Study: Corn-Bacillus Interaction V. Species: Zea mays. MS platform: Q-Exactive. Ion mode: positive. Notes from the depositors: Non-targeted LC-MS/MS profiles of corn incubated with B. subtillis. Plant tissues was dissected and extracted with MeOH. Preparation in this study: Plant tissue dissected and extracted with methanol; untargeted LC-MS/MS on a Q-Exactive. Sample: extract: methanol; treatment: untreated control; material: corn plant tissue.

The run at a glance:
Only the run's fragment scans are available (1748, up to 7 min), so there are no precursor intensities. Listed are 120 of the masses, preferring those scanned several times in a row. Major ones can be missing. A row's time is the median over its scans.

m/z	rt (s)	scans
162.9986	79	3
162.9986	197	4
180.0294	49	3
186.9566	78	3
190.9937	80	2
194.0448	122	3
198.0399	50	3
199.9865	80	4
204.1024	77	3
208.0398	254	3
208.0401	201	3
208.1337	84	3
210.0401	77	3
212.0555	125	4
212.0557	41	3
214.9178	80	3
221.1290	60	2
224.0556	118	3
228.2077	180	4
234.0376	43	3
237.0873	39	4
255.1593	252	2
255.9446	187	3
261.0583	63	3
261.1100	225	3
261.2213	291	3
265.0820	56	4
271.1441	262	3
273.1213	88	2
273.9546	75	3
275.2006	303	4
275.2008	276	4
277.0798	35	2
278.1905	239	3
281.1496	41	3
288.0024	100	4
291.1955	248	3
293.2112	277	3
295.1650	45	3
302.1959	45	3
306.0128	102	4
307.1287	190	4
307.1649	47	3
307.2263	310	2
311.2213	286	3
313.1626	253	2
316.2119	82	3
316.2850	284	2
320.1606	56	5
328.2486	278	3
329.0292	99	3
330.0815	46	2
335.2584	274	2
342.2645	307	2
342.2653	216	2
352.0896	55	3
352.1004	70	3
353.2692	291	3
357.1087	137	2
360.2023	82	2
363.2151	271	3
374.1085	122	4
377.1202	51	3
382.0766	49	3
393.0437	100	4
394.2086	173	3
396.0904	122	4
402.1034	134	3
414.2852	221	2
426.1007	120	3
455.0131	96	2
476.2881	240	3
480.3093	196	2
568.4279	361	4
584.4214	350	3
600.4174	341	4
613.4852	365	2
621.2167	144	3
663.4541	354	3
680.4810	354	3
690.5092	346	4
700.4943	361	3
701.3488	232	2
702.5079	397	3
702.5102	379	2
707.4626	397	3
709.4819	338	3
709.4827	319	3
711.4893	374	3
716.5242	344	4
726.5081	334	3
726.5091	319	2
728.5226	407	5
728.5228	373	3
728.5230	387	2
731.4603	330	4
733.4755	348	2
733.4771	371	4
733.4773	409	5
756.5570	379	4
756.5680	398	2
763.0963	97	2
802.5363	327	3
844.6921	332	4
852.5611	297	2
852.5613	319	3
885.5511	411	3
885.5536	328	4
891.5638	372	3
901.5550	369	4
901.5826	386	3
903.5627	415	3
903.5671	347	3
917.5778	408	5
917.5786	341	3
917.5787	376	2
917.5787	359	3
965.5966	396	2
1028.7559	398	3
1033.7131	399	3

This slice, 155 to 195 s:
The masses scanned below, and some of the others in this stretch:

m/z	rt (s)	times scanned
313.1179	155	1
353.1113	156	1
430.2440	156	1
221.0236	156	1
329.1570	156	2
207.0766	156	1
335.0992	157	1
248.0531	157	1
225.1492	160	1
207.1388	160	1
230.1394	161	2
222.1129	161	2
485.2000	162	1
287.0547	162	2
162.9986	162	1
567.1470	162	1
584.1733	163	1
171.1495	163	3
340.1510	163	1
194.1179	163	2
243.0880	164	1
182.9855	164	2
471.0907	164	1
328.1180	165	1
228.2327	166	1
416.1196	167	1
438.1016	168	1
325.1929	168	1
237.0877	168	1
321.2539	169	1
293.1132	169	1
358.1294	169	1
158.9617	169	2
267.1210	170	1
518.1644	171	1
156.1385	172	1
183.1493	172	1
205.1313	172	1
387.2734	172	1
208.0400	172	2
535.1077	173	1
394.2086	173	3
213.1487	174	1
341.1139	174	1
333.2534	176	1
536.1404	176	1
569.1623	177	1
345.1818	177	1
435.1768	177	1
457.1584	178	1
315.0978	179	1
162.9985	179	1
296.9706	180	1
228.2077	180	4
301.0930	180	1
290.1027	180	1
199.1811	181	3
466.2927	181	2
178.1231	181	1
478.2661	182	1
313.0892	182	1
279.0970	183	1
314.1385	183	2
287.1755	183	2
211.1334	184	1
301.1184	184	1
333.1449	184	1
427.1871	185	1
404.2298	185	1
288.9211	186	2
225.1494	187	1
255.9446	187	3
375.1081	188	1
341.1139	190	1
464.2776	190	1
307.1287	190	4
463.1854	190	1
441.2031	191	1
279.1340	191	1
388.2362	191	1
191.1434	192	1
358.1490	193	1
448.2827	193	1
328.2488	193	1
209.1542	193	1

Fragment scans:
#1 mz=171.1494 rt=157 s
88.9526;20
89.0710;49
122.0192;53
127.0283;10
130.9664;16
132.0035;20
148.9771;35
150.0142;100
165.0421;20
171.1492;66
Tentative composition C9H19N2O+. The call may need more than this one scan. Much of the strong signal is not assigned to this ion.

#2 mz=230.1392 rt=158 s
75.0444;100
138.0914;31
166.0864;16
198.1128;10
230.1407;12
C11H20NO4+; most likely C11H19NO4 as [M+H]+. No structure assigned.
Peaks:
  230.1407 precursor
  198.1128 C10H16NO3+ (CH4O lost)
  166.0864 C9H12NO2+
  138.0914 C8H12NO+ (C3H8O3 lost)
  75.0444 C3H7O2+ (C8H13NO2 lost)

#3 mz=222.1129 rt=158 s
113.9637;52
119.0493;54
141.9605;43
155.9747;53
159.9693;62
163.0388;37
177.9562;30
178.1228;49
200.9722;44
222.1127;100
Tentative composition C12H16NO3+. Much of the strong signal is not assigned to this ion.

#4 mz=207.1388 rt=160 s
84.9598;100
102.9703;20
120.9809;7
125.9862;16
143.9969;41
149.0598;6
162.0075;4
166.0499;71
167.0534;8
Ion formula C13H19O2+; adduct and structure open. This scan alone may not settle the call. Much of the strong signal is not assigned to this ion.

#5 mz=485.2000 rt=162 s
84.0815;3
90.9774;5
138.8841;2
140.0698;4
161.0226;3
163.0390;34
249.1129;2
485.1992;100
Ion formula C21H34NaO11+; adduct and structure open. This scan alone may not settle the call.
Peaks:
  485.1992 precursor
  249.1129 C14H17O4+
  163.0390 C9H7O3+
  161.0226 C9H5O3+

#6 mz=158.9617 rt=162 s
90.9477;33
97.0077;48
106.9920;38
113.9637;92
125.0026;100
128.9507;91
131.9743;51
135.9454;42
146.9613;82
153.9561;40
Likely salt cluster ion.

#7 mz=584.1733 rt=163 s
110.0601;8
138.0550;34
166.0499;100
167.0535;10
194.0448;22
Tentative composition C24H30N3O14+.
Peaks:
  194.0448 C9H8NO4+
  166.0499 C8H8NO3+
  138.0550 C7H8NO2+
  110.0601 C6H8NO+

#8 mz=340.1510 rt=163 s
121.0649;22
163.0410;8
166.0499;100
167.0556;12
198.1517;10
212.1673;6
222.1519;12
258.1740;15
Tentative composition C15H22N3O6+.
Peaks:
  166.0499 C8H8NO3+ (C7H14N2O3 lost)
  121.0649 C8H9O+

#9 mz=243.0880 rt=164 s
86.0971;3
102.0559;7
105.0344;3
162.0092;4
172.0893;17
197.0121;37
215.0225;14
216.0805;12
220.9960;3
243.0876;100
Tentative composition C12H11N4O2+. This scan alone may not settle the call.

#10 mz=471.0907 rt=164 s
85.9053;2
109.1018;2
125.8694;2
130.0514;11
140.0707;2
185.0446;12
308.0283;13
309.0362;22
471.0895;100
Likely Kaempferol-3-O-glucoside, O=c1c(OC2OC(CO)C(O)C(O)C2O)c(-c2ccc(O)cc2)oc2cc(O)cc(O)c12 or a close isomer (C21H20O11, [M+Na]+).
Peaks:
  471.0895 precursor
  309.0362 C15H10NaO6+ (C6H10O5 lost)
  308.0283 C15H9NaO6+•
  185.0446 C8H9O5+
  109.1018 C8H13+

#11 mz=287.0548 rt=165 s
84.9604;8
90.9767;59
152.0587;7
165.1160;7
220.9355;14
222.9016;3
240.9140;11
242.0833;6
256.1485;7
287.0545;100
Likely inorganic or metal-containing ion.

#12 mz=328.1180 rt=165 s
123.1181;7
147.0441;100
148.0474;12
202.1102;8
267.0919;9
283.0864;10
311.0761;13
Tentative composition C18H18NO5+. Another ion of the same compound would help confirm this.
Peaks:
  147.0441 C9H7O2+ (C9H11NO3 lost)

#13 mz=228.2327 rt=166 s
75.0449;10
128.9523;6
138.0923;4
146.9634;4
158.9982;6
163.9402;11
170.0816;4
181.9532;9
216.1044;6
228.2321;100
Likely inorganic or metal-containing ion. This scan alone may not settle the call.

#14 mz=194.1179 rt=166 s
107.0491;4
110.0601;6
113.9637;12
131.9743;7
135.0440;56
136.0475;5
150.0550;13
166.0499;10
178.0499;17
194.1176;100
C11H16NO2+; most likely C11H15NO2 as [M+H]+. No structure assigned.
Peaks:
  194.1176 precursor
  150.0550 C8H8NO2+ (C3H8 lost)
  135.0440 C8H7O2+ (C3H9N lost)
  110.0601 C6H8NO+ (C5H8O lost)
  107.0491 C7H7O+ (C4H9NO lost)

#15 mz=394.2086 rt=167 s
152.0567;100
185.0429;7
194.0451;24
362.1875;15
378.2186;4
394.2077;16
C18H28N5O5+; most likely C18H27N5O5 as [M+H]+. No structure assigned.
Peaks:
  394.2077 precursor
  194.0451 C9H8NO4+
  152.0567 C5H6N5O+
Possible structures for C18H27N5O5 [M+H]+ (probability):
  CCCCCCCC(=O)Nc1nc2c(ncn2C2CC(O)C(CO)O2)c(=O)[nH]1 (in silico) (0.15)
  CCCCCCCC(=O)C1(n2cnc3c(=O)[nH]c(N)nc32)CC(O)C(CO)O1 (0.04)
  Nc1nc2c(ncn2CCC(CO)(CO)COC(=O)C2CCCCC2)c(=O)[nH]1 (0.04)
  none of these (0.77)

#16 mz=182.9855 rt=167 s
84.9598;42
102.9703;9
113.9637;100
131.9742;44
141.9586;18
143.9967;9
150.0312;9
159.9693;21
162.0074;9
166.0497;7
Likely inorganic or metal-containing ion.

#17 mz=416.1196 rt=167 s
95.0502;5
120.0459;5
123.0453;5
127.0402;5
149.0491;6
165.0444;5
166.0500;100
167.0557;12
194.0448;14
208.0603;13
C17H22NO11+; most likely C17H21NO11 as [M+H]+. No structure assigned.
Peaks:
  208.0603 C10H10NO4+
  194.0448 C9H8NO4+
  166.0500 C8H8NO3+
  95.0502 C6H7O+

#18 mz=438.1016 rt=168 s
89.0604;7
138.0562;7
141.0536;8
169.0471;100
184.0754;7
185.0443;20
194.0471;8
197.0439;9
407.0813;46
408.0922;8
Elutes with scan 17, and together they fit one molecule, C17H21NO11, as [M+H]+ there and [M+Na]+ here. So this ion is probably C17H21NNaO11+.
Peaks:
  408.0922 C16H19NNaO10+ (CH2O lost)
  407.0813 C16H18NNaO10+•
  197.0439 C9H9O5+
  185.0443 C8H9O5+
  184.0754 C12H10NO+
  169.0471 C6H10NaO4+
  89.0604 C4H9O2+

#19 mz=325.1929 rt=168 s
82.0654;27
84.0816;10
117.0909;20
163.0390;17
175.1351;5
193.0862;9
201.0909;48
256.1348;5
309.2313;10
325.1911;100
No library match. Tentative formulas, best first: C20H25N2O2+, score 0.11. Small ions: 84.0816 C5H10N+, 82.0654 C5H8N+. Commonly read as 84.0816 (lysine or pipecolate immonium), though other structures fit.

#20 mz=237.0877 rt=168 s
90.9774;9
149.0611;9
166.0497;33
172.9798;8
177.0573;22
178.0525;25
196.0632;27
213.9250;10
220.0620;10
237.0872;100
Tentative composition C11H13N2O4+. This scan alone may not settle the call.

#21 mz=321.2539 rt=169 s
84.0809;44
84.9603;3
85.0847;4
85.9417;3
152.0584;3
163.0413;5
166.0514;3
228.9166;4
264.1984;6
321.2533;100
Ion formula C19H33N2O2+; adduct and structure open.
Peaks:
  321.2533 precursor
  84.0809 C5H10N+

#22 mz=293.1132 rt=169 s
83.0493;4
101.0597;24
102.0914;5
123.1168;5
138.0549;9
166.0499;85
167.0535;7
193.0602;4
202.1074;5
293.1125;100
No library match. Tentative formulas, best first: C14H17N2O5+, score 0.61. Top candidate: [M+H]+ of C14H16N2O5. Assuming C14H17N2O5+: fragment formulas: 193.0602 C9H9N2O3+, 166.0499 C8H8NO3+, 138.0549 C7H8NO2+, 102.0914 C5H12NO+, 101.0597 C5H9O2+, 83.0493 C5H7O+.

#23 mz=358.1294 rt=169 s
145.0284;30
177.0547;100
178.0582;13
Tentative composition C19H20NO6+.
Peaks:
  177.0547 C10H9O3+ (C9H11NO3 lost)
  145.0284 C9H5O2+

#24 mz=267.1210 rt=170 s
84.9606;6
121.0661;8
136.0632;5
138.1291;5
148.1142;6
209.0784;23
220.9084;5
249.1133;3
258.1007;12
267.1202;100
Tentative composition C12H20NaO5+. This scan alone may not settle the call.

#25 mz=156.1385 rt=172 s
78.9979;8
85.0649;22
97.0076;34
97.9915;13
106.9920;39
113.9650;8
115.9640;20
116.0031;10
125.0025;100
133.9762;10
Ion formula C9H18NO+; adduct and structure open. May be an in-source fragment. Much of the strong signal is not assigned to this ion.

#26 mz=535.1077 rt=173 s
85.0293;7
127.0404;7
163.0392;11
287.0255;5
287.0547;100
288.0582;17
[M+H]+ of C24H22O14; a weak lead is UNII-Y21Y84KXUM, O=C(O)CC(=O)OCC1OC(Oc2c(-c3ccc(O)cc3)oc3cc(O)cc(O)c3c2=O)C(O)C(O)C1O or something close to it.
Peaks:
  287.0547 C15H11O6+
  287.0255 C7H11O12+
  163.0392 C9H7O3+
  85.0293 C4H5O2+

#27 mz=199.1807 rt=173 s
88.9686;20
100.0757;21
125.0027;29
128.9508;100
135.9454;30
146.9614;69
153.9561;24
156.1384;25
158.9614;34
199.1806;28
Tentative composition C11H23N2O+. The call may need more than this one scan. Much of the strong signal is not assigned to this ion.

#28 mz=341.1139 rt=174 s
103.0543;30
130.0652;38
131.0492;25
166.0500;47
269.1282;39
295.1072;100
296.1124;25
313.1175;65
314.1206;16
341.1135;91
Tentative composition C18H17N2O5+.
Peaks:
  341.1135 precursor
  313.1175 C17H17N2O4+ (CO lost)
  295.1072 C17H15N2O3+ (CH2O2 lost)
  269.1282 C16H17N2O2+ (C2O3 lost)
  166.0500 C8H8NO3+ (C10H9NO2 lost)
  131.0492 C9H7O+
  130.0652 C9H8N+
  103.0543 C8H7+

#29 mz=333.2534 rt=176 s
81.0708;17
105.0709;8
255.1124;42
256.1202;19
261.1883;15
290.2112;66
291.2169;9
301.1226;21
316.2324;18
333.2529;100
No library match. Formula: undetermined. Small ions: 81.0708 C6H9+.

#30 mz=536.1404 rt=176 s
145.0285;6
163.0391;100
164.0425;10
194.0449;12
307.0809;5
C24H26NO13+; most likely C24H22O13 as [M+NH4]+. No structure assigned.
Peaks:
  307.0809 C15H15O7+
  194.0449 C9H8NO4+
  163.0391 C9H7O3+
  145.0285 C9H5O2+

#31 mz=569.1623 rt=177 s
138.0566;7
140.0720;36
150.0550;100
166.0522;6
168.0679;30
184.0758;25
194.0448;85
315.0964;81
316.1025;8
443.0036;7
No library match. Formula: undetermined.

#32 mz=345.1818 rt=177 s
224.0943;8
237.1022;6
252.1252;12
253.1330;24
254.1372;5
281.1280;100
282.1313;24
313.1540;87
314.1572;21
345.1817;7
C19H25N2O4+; most likely C19H24N2O4 as [M+H]+. No structure assigned.
Peaks:
  345.1817 precursor
  313.1540 C18H21N2O3+ (CH4O lost)
  281.1280 C17H17N2O2+
  253.1330 C16H17N2O+ (C3H8O3 lost)
  252.1252 C16H16N2O+•

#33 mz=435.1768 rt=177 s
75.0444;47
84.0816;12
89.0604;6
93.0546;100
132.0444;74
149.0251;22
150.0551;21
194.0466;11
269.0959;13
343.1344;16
C21H27N2O8+; most likely C21H26N2O8 as [M+H]+. No structure assigned.
Peaks:
  269.0959 C20H13O+
  150.0551 C8H8NO2+
  132.0444 C8H6NO+
  93.0546 C3H9O3+
  89.0604 C4H9O2+
  84.0816 C5H10N+
  75.0444 C3H7O2+
Possible structures for C21H26N2O8 [M+H]+ (probability):
  O=C(Nc1ccc(Cc2ccc(NC(=O)OCC(O)CO)cc2)cc1)OCC(O)CO (in silico) (0.20)
  O=C(Nc1ccc(Cc2ccc(NC(=O)OC(CO)CO)cc2)cc1)OC(CO)CO (0.03)
  none of these (0.77)

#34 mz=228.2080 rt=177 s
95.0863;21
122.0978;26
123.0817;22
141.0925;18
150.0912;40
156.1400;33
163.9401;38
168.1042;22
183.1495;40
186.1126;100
Tentative composition C12H26N3O+. This scan alone may not settle the call.

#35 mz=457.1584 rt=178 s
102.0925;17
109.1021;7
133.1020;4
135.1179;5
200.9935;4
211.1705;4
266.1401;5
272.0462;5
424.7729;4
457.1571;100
Comes out with scan 33, and the two masses fit one molecule, C21H26N2O8, as [M+H]+ there and [M+Na]+ here. The ion is then C21H26N2NaO8+.

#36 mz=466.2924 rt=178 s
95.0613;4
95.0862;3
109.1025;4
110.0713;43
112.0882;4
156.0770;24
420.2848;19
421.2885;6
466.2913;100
Tentative composition C24H40N3O6+.
Peaks:
  466.2913 precursor
  420.2848 C23H38N3O4+ (CH2O2 lost)
  156.0770 C6H10N3O2+
  110.0713 C5H8N3+
  95.0862 C7H11+
  95.0613 C5H7N2+

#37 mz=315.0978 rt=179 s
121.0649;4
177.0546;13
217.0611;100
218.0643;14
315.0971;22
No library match. Tentative formulas, best first: C16H15N2O5+, score 0.84. Top candidate: [M+H]+ of C16H14N2O5. Assuming C16H15N2O5+: fragment formulas: 217.0611 C11H9N2O3+, 177.0546 C10H9O3+, 121.0649 C8H9O+.

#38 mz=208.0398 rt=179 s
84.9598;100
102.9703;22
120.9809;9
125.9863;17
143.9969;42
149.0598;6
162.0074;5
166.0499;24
Reads as calcium adduct ion (CaC7H10N3O2+).

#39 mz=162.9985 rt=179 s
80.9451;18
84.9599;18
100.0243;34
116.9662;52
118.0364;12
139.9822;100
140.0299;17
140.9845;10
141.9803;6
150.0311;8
Likely inorganic or metal-containing ion. This scan alone may not settle the call.

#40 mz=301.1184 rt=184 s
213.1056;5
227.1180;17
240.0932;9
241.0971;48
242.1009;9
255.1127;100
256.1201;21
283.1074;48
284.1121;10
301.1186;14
Ion formula C16H17N2O4+; adduct and structure open.
Peaks:
  301.1186 precursor
  283.1074 C16H15N2O3+ (H2O lost)
  256.1201 C15H16N2O2+•
  255.1127 C15H15N2O2+ (CH2O2 lost)
  241.0971 C14H13N2O2+ (C2H4O2 lost)
  227.1180 C14H15N2O+ (C2H2O3 lost)

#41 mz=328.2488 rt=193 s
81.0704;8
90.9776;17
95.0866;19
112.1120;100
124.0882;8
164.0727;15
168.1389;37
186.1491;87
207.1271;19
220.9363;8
Tentative composition C18H34NO4+.
Peaks:
  186.1491 C10H20NO2+ (C8H14O2 lost)
  168.1389 C10H18NO+ (C8H16O3 lost)
  112.1120 C7H14N+
  95.0866 C7H11+
  81.0704 C6H9+

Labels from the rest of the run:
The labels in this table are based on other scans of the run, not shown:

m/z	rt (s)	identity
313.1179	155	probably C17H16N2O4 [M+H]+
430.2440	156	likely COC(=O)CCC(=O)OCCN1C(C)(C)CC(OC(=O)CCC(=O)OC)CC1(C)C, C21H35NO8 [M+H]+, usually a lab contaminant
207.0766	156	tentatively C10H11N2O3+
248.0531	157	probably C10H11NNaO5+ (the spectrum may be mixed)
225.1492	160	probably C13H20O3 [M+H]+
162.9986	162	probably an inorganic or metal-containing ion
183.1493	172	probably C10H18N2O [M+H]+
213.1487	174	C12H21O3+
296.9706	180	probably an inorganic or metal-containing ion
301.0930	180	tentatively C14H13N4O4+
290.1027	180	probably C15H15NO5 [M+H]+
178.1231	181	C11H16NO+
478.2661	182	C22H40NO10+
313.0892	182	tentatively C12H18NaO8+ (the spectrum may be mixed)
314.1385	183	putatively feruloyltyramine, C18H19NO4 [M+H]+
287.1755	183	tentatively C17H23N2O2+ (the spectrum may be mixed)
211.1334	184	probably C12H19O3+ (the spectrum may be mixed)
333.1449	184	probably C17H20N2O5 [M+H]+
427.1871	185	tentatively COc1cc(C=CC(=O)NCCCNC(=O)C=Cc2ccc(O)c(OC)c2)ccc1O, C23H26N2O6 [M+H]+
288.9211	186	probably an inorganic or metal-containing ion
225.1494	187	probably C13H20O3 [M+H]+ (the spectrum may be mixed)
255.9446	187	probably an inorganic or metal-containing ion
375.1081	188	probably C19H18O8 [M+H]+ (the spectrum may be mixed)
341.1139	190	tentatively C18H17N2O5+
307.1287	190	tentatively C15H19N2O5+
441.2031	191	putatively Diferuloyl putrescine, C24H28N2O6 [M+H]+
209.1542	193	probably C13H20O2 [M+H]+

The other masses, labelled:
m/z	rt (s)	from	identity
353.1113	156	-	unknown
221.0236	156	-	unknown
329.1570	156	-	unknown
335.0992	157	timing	probably [M+Na]+ of the molecule that gives 313.1179 (C17H16N2O4)
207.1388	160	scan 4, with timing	probably [M+H-H2O]+ of the molecule that gives 225.1492 (C13H20O3)
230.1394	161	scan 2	probably C11H19NO4 [M+H]+
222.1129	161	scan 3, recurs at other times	tentatively C12H16NO3+ (the spectrum may be mixed) (perhaps background, or a peak's tail)
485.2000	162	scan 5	probably C21H34NaO11+
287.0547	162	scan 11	probably an inorganic or metal-containing ion
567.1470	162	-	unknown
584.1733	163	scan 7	tentatively C24H30N3O14+
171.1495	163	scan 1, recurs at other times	tentatively C9H19N2O+ (the spectrum may be mixed) (perhaps background, or a peak's tail)
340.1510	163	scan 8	tentatively C15H22N3O6+
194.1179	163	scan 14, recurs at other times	probably C11H15NO2 [M+H]+ (perhaps background, or a peak's tail)
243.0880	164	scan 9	tentatively C12H11N4O2+
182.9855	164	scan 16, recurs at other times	probably an inorganic or metal-containing ion (perhaps background, or a peak's tail)
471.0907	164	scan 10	likely Kaempferol-3-O-glucoside or an isomer, C21H20O11 [M+Na]+
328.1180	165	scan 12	tentatively C18H18NO5+
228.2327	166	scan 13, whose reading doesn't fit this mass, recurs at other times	unknown (perhaps background, or a peak's tail)
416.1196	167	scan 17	probably C17H21NO11 [M+H]+
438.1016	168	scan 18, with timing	probably [M+Na]+ of the molecule that gives 416.1196 (C17H21NO11)
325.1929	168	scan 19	unknown
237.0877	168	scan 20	tentatively C11H13N2O4+
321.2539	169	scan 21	C19H33N2O2+
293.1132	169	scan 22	unknown
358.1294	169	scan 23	tentatively C19H20NO6+
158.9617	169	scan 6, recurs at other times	probably a salt cluster ion (perhaps background, or a peak's tail)
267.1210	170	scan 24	tentatively C12H20NaO5+
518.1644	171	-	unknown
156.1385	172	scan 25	probably C9H18NO+ (the spectrum may be mixed)
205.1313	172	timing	probably [M+Na]+ of the molecule that gives 183.1493 (C10H18N2O)
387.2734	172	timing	probably [2M+Na]+ of the molecule that gives 183.1493 (C10H18N2O)
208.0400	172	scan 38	probably a calcium adduct ion
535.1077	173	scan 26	tentatively UNII-Y21Y84KXUM or an isomer, C24H22O14 [M+H]+
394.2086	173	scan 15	probably C18H27N5O5 [M+H]+
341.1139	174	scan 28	tentatively C18H17N2O5+
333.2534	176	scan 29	unknown
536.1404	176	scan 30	probably C24H22O13 [M+NH4]+
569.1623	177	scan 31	unknown
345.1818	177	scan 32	probably C19H24N2O4 [M+H]+
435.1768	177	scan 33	probably C21H26N2O8 [M+H]+
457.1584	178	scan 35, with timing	probably [M+Na]+ of the molecule that gives 435.1768 (C21H26N2O8)
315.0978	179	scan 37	unknown
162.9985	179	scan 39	probably an inorganic or metal-containing ion
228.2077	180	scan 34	tentatively C12H26N3O+
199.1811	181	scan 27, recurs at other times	tentatively C11H23N2O+ (the spectrum may be mixed) (perhaps background, or a peak's tail)
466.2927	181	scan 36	tentatively C24H40N3O6+
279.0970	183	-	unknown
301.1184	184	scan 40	C16H17N2O4+
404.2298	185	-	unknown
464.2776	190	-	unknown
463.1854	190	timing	probably [M+Na]+ of the molecule that gives 441.2031 (putatively Diferuloyl putrescine)
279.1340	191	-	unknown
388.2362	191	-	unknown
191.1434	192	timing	probably [M+H-H2O]+ of the molecule that gives 209.1542 (C13H20O2)
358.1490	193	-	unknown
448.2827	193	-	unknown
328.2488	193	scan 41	tentatively C18H34NO4+

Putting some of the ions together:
- At 155 s, 2 masses probably come from one molecule, C17H16N2O4: 313.1179 [M+H]+ and 335.0992 [M+Na]+.
- At 160 s, 2 masses probably come from one molecule, C13H20O3: 225.1492 [M+H]+ and 207.1388 [M+H-H2O]+.
- At 167 s, 2 masses probably come from one molecule, C17H21NO11: 416.1196 [M+H]+ and 438.1016 [M+Na]+.
- At 172 s, 3 masses probably come from one molecule, C10H18N2O: 183.1493 [M+H]+, 205.1313 [M+Na]+ and 387.2734 [2M+Na]+.
- At 177 s, 2 masses probably come from one molecule, C21H26N2O8: 435.1768 [M+H]+ and 457.1584 [M+Na]+.
- At 191 s, 2 masses probably come from one molecule, putatively Diferuloyl putrescine (C24H28N2O6): 441.2031 [M+H]+ and 463.1854 [M+Na]+.
- At 193 s, 2 masses probably come from one molecule, C13H20O2: 209.1542 [M+H]+ and 191.1434 [M+H-H2O]+.